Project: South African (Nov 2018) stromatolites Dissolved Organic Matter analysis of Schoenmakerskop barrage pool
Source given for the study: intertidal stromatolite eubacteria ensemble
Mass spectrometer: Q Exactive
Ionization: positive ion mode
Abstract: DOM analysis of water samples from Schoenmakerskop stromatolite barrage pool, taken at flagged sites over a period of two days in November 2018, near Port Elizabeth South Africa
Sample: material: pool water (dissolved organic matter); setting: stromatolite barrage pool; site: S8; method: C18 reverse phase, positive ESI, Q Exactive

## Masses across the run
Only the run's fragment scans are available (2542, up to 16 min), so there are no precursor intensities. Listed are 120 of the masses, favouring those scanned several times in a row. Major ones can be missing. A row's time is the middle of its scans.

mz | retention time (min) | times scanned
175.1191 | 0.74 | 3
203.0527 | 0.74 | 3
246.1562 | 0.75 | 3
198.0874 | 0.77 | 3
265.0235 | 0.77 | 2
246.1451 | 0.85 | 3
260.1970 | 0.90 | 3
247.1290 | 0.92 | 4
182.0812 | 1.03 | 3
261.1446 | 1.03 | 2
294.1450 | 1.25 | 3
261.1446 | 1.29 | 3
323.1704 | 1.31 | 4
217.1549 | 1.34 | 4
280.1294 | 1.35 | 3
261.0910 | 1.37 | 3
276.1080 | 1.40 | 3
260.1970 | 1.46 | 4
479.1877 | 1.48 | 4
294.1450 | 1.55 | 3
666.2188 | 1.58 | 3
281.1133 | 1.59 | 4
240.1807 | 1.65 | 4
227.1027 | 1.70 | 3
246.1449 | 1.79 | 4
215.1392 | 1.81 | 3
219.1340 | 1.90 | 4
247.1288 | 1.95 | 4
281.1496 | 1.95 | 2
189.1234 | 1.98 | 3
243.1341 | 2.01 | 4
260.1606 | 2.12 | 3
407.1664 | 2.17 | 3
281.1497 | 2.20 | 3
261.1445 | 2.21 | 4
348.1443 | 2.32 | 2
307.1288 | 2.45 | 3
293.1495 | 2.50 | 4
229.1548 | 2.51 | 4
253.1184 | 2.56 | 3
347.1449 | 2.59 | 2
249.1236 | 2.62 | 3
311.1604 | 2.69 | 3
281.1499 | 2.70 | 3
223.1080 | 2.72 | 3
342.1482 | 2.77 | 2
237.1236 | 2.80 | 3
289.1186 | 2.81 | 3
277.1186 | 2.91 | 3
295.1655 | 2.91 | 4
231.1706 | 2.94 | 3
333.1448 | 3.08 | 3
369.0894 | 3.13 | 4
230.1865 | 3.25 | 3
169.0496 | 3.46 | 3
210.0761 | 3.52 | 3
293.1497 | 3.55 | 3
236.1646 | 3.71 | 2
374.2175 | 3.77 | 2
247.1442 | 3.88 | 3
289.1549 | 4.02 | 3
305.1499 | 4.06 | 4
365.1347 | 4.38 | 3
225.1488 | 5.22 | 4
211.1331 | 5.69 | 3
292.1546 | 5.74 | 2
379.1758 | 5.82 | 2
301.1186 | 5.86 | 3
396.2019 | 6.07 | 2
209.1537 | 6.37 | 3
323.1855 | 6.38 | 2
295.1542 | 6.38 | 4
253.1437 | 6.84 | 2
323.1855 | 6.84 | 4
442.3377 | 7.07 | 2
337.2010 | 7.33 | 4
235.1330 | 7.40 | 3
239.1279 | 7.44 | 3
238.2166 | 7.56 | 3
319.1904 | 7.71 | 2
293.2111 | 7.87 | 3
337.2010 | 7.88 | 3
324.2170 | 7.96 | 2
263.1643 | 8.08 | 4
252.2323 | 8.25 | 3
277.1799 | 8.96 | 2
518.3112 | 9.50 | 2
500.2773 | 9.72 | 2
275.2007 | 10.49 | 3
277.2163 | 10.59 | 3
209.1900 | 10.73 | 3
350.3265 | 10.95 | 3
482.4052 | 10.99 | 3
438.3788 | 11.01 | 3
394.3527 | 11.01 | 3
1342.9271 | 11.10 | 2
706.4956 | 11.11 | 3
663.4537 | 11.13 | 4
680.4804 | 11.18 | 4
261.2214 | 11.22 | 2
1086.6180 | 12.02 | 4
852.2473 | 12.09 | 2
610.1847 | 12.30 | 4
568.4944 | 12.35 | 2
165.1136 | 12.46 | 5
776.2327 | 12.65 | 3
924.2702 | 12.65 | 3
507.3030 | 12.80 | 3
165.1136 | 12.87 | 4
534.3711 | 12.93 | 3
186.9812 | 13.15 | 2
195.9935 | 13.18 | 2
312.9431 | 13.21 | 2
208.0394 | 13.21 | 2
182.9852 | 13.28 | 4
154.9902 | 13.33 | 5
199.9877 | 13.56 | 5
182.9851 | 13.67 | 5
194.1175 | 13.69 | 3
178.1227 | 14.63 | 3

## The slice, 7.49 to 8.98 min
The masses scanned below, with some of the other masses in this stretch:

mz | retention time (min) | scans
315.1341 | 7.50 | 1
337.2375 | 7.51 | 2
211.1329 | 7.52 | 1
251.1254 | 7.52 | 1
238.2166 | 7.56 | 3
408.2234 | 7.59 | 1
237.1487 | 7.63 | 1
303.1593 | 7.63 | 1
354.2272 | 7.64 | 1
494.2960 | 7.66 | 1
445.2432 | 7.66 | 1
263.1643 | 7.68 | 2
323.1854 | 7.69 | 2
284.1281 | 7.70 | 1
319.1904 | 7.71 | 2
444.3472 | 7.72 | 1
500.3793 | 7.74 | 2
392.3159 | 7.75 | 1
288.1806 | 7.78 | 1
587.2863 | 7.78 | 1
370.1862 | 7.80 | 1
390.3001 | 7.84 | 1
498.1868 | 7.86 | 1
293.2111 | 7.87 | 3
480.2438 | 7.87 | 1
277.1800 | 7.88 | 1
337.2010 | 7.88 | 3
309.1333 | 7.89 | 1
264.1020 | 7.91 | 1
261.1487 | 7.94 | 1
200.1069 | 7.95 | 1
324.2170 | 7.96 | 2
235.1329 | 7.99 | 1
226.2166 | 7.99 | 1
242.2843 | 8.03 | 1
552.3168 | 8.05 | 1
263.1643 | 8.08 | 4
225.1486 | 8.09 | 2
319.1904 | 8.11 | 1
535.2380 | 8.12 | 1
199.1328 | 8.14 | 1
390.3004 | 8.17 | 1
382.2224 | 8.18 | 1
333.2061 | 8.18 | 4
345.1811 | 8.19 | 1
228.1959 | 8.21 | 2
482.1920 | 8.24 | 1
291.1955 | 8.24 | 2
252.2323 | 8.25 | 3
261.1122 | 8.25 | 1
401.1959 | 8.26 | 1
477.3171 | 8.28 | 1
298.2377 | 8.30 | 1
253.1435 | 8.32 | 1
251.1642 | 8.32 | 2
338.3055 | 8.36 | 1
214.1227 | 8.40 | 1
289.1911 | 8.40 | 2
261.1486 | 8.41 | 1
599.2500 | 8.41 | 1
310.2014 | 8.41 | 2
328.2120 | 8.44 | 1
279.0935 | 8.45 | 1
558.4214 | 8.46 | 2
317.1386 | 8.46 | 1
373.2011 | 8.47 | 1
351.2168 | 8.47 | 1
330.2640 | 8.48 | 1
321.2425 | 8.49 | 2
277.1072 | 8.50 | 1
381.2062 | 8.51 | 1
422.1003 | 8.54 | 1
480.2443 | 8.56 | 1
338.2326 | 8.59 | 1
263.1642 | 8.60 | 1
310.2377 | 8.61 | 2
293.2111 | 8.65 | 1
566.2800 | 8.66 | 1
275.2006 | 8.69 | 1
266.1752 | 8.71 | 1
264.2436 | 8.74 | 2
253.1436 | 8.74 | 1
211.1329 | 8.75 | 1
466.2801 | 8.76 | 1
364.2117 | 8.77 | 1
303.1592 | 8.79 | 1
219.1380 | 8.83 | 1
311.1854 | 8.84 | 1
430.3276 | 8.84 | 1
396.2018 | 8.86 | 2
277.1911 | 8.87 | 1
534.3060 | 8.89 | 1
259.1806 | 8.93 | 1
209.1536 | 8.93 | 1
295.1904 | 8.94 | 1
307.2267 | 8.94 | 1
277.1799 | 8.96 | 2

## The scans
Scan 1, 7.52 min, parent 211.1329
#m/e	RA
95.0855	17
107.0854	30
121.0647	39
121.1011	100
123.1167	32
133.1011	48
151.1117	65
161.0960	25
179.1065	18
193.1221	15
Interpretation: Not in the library, but it fragments like Walleminone (C=C1CC(O)C(O)C(C)C(=O)CC2C1CC2(C)C) offset by -42.0470 = -C3H6. 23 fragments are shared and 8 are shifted. Likely C12H18O3, observed as [M+H]+. Treat the relationship as a lead only.

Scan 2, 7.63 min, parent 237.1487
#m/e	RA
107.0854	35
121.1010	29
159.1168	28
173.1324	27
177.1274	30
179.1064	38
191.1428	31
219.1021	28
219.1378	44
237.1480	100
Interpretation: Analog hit: Walleminone | C=C1CC(O)C(O)C(C)C(=O)CC2C1CC2(C)C | [M+H-H2O]+ | delta +1.9793 | +O -CH2. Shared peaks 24, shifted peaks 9. Ion formula C14H21O3+. The scaffold is a hypothesis.

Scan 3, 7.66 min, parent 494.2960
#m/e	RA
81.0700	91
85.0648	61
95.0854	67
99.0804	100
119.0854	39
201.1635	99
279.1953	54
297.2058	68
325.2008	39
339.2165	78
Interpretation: C23H44NO10+; most likely C23H40O10 as [M+NH4]+. No structure assigned. Confidence 0.93.

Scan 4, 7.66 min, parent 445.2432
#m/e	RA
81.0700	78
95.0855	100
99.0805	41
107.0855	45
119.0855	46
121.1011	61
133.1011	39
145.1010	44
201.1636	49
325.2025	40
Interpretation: Ion formula C22H37O9+; adduct and structure open. Confidence 0.95.

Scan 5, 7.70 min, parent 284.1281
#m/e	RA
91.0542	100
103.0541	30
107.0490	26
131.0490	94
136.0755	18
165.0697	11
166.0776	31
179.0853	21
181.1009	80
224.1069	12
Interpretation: C17H18NO3+; most likely C17H17NO3 as [M+H]+. No structure assigned. Confidence 0.94.

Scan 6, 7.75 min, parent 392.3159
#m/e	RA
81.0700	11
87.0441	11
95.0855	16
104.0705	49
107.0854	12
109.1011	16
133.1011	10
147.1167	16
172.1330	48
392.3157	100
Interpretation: Ion formula C24H42NO3+; adduct and structure open. Confidence 1.00.

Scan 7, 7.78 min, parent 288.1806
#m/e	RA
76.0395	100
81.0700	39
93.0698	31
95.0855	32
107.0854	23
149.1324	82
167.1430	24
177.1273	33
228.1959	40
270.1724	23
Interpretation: C14H26NO5+; most likely C14H25NO5 as [M+H]+. No structure assigned. Confidence 0.87.

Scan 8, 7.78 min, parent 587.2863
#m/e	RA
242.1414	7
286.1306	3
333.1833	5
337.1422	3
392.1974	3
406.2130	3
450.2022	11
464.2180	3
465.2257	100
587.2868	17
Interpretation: C33H39N4O6+; most likely C33H38N4O6 as [M+H]+. No structure assigned. Confidence 0.98. Likely class: Tetrapyrroles and derivatives.

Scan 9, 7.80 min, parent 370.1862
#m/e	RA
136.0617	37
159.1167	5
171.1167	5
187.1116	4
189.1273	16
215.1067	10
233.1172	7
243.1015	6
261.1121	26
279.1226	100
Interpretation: C18H28NO7+; most likely C18H24O7 as [M+NH4]+. No structure assigned. Confidence 0.98.

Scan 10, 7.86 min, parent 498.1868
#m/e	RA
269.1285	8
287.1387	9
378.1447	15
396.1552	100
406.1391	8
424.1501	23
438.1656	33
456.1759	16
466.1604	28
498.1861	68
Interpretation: C25H28N3O8+; most likely C25H27N3O8 as [M+H]+. No structure assigned. Confidence 0.96.

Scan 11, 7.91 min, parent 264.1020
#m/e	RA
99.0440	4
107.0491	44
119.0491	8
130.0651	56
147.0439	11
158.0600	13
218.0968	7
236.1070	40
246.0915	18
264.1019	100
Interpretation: C17H14NO2+; most likely C17H13NO2 as [M+H]+. No structure assigned. Confidence 0.92.

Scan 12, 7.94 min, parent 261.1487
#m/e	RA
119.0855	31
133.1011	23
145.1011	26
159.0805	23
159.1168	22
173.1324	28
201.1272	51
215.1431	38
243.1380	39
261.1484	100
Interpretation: Ion formula C16H21O3+; adduct and structure open. Confidence 1.00.

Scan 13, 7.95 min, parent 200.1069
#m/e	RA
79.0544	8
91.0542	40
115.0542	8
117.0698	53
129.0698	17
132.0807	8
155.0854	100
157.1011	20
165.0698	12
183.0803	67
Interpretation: Ion formula C13H14NO+; adduct and structure open. Confidence 1.00.

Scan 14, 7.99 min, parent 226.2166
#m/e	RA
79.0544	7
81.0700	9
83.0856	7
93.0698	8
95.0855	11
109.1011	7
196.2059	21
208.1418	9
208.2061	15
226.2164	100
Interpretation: Ion formula C14H28NO+; adduct and structure open. Confidence 0.99.

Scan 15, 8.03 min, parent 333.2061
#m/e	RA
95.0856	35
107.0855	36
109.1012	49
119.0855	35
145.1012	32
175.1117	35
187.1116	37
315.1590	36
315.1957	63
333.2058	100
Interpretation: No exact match. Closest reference: 12,15-dihydroxy-7-methyl-8-oxabicyclo[11.3.0]hexadeca-2,10-dien-9-one, CC1CCCC=CC2CC(O)CC2C(O)C=CC(=O)O1 ([M+H-H2O]+ 263.1642), shifted by +70.0419 (+C4H6O). 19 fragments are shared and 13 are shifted. Ion formula C20H29O4+. The scaffold is a hypothesis.

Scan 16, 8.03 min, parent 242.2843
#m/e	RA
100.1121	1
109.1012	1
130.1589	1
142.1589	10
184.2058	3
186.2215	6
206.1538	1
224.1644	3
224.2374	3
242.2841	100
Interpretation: Tetrabutylammonium, CCCC[N+](CCCC)(CCCC)CCCC; C16H36N, [M]+. No standard was run. Confidence 0.92.
Chance of each structure for C16H36N [M]+:
Tetrabutylammonium, CCCC[N+](CCCC)(CCCC)CCCC: 92%
not listed: 8%

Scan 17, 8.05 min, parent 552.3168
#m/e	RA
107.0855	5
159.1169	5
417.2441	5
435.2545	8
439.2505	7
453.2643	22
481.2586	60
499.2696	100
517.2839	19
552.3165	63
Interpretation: C29H46NO9+; most likely C29H42O9 as [M+NH4]+. No structure assigned. Confidence 0.99.

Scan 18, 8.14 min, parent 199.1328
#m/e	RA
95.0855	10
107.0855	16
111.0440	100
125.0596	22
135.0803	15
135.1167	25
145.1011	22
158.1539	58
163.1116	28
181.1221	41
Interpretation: C11H19O3+; most likely C11H18O3 as [M+H]+. No structure assigned. Confidence 0.96.

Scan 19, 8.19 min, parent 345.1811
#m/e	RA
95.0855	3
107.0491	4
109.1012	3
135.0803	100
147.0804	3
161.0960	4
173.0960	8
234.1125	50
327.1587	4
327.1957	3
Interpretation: Ion formula C19H25N2O4+; adduct and structure open. Confidence 0.97.

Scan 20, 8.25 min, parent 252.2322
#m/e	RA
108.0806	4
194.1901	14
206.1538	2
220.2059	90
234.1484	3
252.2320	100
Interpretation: Ion formula C16H30NO+; adduct and structure open. Confidence 0.99.

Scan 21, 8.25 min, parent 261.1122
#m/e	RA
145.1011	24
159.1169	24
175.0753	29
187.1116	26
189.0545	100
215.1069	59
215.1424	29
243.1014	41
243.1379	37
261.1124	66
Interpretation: Ion formula C15H17O4+; adduct and structure open. Confidence 1.00.

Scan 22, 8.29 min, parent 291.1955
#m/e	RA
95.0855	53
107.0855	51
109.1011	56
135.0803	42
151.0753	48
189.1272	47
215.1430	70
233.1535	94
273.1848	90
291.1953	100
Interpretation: Level 3: related to the [M+H-2H2O]+ ion of Dihydroartemisinin, CC1CCC2C(C)C(O)OC3OC4(C)CCC1C32OO4, with +C3H6 (+42.0470 Da). (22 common, 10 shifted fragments) Ion formula C18H27O3+. The scaffold is a hypothesis.

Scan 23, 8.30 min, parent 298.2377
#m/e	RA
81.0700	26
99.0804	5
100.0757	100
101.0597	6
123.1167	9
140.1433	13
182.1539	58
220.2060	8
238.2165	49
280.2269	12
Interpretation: Ion formula C17H32NO3+; adduct and structure open. Confidence 1.00.

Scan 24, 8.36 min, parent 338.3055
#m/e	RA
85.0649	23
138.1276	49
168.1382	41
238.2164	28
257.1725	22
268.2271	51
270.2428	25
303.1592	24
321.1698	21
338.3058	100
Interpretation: Ion formula C21H40NO2+; adduct and structure open. Confidence 0.98.

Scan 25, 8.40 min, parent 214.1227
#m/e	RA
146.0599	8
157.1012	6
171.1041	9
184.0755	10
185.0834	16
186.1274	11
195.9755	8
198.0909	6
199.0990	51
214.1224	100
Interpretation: Ion formula C14H16NO+; adduct and structure open. Confidence 1.00.

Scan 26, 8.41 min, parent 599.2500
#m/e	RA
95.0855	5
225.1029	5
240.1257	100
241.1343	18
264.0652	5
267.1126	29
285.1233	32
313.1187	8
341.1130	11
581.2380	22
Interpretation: C33H35N4O7+; most likely C33H34N4O7 as [M+H]+. No structure assigned. Confidence 0.96.
Chance of each structure for C33H34N4O7 [M+H]+:
C=CC1=C(C)C(=Cc2[nH]c(C(=O)c3[nH]c(C=C4NC(=O)C(C)=C4CCC(=O)O)c(CCC(=O)O)c3C)c(C)c2C=C)NC1=O: 7%
C=CC1=C(C)C(=O)NC1=Cc1[nH]c(C(=O)c2[nH]c(C=C3NC(=O)C(C)=C3CCC(=O)O)c(CCC(=O)O)c2C)c(C=C)c1C: 7%
C=CC1=C(C)C(=Cc2[nH]c(C(=O)c3[nH]c(C=C4NC(=O)C(C)=C4C=C)c(C)c3CCC(=O)O)c(CCC(=O)O)c2C)NC1=O: 3%
not listed: 83%

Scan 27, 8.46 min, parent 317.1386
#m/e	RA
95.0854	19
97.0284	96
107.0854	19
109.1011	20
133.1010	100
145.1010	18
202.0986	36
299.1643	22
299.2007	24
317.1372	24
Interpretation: Ion formula C18H21O5+; adduct and structure open. Confidence 1.00.

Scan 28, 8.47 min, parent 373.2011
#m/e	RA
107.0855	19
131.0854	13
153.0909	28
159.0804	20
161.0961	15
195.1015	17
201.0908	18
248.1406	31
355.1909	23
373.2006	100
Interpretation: Ion formula C22H29O5+; adduct and structure open. Confidence 1.00.

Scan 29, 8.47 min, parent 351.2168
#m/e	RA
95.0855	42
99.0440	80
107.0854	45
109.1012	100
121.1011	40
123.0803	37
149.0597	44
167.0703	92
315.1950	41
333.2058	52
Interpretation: Ion formula C20H31O5+; adduct and structure open. Confidence 1.00.

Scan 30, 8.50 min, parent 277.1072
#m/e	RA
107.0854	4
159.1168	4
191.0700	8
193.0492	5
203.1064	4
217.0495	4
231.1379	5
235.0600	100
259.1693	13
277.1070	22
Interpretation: Ion formula C15H17O5+; adduct and structure open. Confidence 0.99.

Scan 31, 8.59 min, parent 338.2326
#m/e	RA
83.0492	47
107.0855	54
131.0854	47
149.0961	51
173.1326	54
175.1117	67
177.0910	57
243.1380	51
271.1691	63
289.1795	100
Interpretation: C19H32NO4+; most likely C19H28O4 as [M+NH4]+. No structure assigned. Confidence 0.98.

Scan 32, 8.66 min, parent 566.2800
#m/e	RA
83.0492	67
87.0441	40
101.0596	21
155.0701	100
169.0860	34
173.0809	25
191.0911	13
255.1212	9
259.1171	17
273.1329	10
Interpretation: C25H44NO13+; most likely C25H40O13 as [M+NH4]+. No structure assigned. Confidence 0.97.

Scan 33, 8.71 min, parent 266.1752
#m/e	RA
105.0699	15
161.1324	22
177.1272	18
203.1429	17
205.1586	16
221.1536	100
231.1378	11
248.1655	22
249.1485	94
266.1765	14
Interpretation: Ion formula C15H24NO3+; adduct and structure open. Confidence 1.00.

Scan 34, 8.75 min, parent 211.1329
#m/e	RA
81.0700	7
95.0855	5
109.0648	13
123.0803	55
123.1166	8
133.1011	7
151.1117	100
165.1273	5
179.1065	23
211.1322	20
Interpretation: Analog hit: Methyl jasmonate | CCC=CCC1C(=O)CCC1CC(=O)OC | [M+H]+ | delta -14.0157 | -CH2. 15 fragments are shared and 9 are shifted. Likely C12H18O3, observed as [M+H]+. The link is tentative.

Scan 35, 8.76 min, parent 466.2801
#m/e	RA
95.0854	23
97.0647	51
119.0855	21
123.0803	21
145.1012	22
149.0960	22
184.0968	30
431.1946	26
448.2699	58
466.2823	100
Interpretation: Ion formula C25H40NO7+; adduct and structure open. Confidence 0.99.

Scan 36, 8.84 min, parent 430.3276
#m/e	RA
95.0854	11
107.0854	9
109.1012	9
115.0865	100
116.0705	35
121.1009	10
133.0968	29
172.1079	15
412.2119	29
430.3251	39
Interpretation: C22H44N3O5+; most likely C22H43N3O5 as [M+H]+. No structure assigned. Confidence 0.82.
Chance of each structure for C22H43N3O5 [M+H]+:
CCCCCCCCCCCCC(O)CC(=O)NCC(=O)NC(CCCN)C(=O)O (in silico): 12%
not listed: 88%

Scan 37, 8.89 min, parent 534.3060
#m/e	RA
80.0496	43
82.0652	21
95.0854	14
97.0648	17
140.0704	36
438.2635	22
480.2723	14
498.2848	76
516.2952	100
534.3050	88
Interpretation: C29H44NO8+; most likely C29H43NO8 as [M+H]+. No structure assigned. Confidence 0.80.

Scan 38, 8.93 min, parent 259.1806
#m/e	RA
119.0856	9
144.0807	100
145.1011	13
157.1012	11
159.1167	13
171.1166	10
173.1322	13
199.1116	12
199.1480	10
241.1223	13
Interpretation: C16H23N2O+; most likely C16H22N2O as [M+H]+. No structure assigned. Confidence 0.99.

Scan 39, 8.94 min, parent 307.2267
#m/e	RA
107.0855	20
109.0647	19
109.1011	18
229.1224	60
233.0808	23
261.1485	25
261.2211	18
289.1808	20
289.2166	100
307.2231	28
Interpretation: Ion formula C19H31O3+; adduct and structure open. Confidence 1.00.

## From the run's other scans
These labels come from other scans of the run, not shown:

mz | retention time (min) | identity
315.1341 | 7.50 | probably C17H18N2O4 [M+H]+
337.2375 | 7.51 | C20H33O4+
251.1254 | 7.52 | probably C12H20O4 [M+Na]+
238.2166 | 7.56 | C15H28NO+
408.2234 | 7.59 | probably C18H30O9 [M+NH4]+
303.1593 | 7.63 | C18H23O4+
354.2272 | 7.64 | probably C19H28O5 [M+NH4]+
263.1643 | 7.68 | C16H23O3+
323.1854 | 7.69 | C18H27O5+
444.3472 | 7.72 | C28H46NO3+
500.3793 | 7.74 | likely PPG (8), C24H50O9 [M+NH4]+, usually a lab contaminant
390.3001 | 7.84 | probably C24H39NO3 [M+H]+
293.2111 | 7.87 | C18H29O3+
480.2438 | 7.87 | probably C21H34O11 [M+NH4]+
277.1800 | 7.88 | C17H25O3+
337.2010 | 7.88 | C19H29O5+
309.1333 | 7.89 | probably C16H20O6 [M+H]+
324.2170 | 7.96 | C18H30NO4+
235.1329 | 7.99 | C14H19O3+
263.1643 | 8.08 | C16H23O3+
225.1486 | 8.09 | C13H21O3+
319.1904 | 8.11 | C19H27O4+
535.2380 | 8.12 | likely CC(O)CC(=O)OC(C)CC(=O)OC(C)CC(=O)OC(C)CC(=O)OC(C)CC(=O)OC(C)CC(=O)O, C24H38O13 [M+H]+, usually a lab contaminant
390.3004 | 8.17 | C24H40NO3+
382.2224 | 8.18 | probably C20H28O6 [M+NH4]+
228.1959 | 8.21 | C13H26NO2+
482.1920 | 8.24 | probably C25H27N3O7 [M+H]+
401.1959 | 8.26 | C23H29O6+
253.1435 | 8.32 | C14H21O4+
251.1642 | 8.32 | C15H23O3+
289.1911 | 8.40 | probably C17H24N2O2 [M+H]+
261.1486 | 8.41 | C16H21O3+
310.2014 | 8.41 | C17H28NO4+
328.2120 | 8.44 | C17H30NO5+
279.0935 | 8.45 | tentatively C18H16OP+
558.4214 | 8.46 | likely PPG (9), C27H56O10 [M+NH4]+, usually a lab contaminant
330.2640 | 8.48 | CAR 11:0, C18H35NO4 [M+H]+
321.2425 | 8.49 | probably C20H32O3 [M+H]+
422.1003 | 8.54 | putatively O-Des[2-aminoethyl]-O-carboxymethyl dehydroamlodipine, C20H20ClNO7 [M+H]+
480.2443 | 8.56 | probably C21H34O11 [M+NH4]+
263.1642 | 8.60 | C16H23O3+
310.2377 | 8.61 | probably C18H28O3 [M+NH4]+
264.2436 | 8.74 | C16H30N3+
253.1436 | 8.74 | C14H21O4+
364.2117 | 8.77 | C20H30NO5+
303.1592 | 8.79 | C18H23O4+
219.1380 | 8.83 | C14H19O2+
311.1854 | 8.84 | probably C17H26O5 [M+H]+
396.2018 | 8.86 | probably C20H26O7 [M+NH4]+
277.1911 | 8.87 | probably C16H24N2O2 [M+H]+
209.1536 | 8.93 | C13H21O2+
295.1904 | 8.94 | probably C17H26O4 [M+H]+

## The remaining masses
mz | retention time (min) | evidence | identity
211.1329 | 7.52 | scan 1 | probably C12H18O3 [M+H]+
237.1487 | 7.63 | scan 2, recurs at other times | C14H21O3+ (perhaps background, or a peak's tail)
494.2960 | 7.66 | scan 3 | probably C23H40O10 [M+NH4]+
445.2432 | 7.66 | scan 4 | C22H37O9+
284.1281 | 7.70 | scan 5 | probably C17H17NO3 [M+H]+
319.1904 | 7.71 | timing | probably [M+H-H2O]+ of the molecule that gives 354.2272 (C19H28O5)
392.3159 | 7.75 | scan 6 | C24H42NO3+
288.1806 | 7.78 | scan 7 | probably C14H25NO5 [M+H]+
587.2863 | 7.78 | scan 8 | probably C33H38N4O6 [M+H]+
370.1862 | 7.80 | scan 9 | probably C18H24O7 [M+NH4]+
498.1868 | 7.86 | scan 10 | probably C25H27N3O8 [M+H]+
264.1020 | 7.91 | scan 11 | probably C17H13NO2 [M+H]+
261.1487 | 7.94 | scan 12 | C16H21O3+
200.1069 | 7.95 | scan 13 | C13H14NO+
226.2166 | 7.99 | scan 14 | C14H28NO+
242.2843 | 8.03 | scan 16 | Tetrabutylammonium, C16H36N [M]+, usually a lab contaminant
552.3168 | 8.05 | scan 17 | probably C29H42O9 [M+NH4]+
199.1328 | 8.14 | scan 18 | probably C11H18O3 [M+H]+
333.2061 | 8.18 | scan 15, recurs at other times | C20H29O4+ (perhaps background, or a peak's tail)
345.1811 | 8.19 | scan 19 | C19H25N2O4+
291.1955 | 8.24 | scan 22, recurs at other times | C18H27O3+ (perhaps background, or a peak's tail)
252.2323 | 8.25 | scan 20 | C16H30NO+
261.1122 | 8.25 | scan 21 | C15H17O4+
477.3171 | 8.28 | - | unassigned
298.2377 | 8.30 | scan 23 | C17H32NO3+
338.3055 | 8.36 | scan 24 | C21H40NO2+
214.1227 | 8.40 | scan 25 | C14H16NO+
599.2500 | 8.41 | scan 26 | probably C33H34N4O7 [M+H]+
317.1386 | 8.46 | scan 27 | C18H21O5+
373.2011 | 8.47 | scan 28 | C22H29O5+
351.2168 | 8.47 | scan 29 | C20H31O5+
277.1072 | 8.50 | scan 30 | C15H17O5+
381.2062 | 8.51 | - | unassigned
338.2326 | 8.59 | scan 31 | probably C19H28O4 [M+NH4]+
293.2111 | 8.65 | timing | probably [M+H]+ of the molecule that gives 310.2377 (C18H28O3)
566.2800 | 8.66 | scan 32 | probably C25H40O13 [M+NH4]+
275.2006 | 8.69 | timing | probably [M+H-H2O]+ of the molecule that gives 310.2377 (C18H28O3)
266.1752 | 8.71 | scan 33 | C15H24NO3+
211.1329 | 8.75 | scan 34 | probably C12H18O3 [M+H]+
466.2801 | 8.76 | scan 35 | C25H40NO7+
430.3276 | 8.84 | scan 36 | probably C22H43N3O5 [M+H]+
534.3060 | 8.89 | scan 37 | probably C29H43NO8 [M+H]+
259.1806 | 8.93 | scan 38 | probably C16H22N2O [M+H]+
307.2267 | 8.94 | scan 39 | C19H31O3+
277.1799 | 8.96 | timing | probably [M+H-H2O]+ of the molecule that gives 295.1904 (C17H26O4)

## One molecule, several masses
- At 7.64 min, 2 masses probably come from one molecule, C19H28O5: 354.2272 [M+NH4]+ and 319.1904 [M+H-H2O]+.
- At 8.61 min, 3 masses probably come from one molecule, C18H28O3: 310.2377 [M+NH4]+, 293.2111 [M+H]+ and 275.2006 [M+H-H2O]+.
- At 8.94 min, 2 masses probably come from one molecule, C17H26O4: 295.1904 [M+H]+ and 277.1799 [M+H-H2O]+.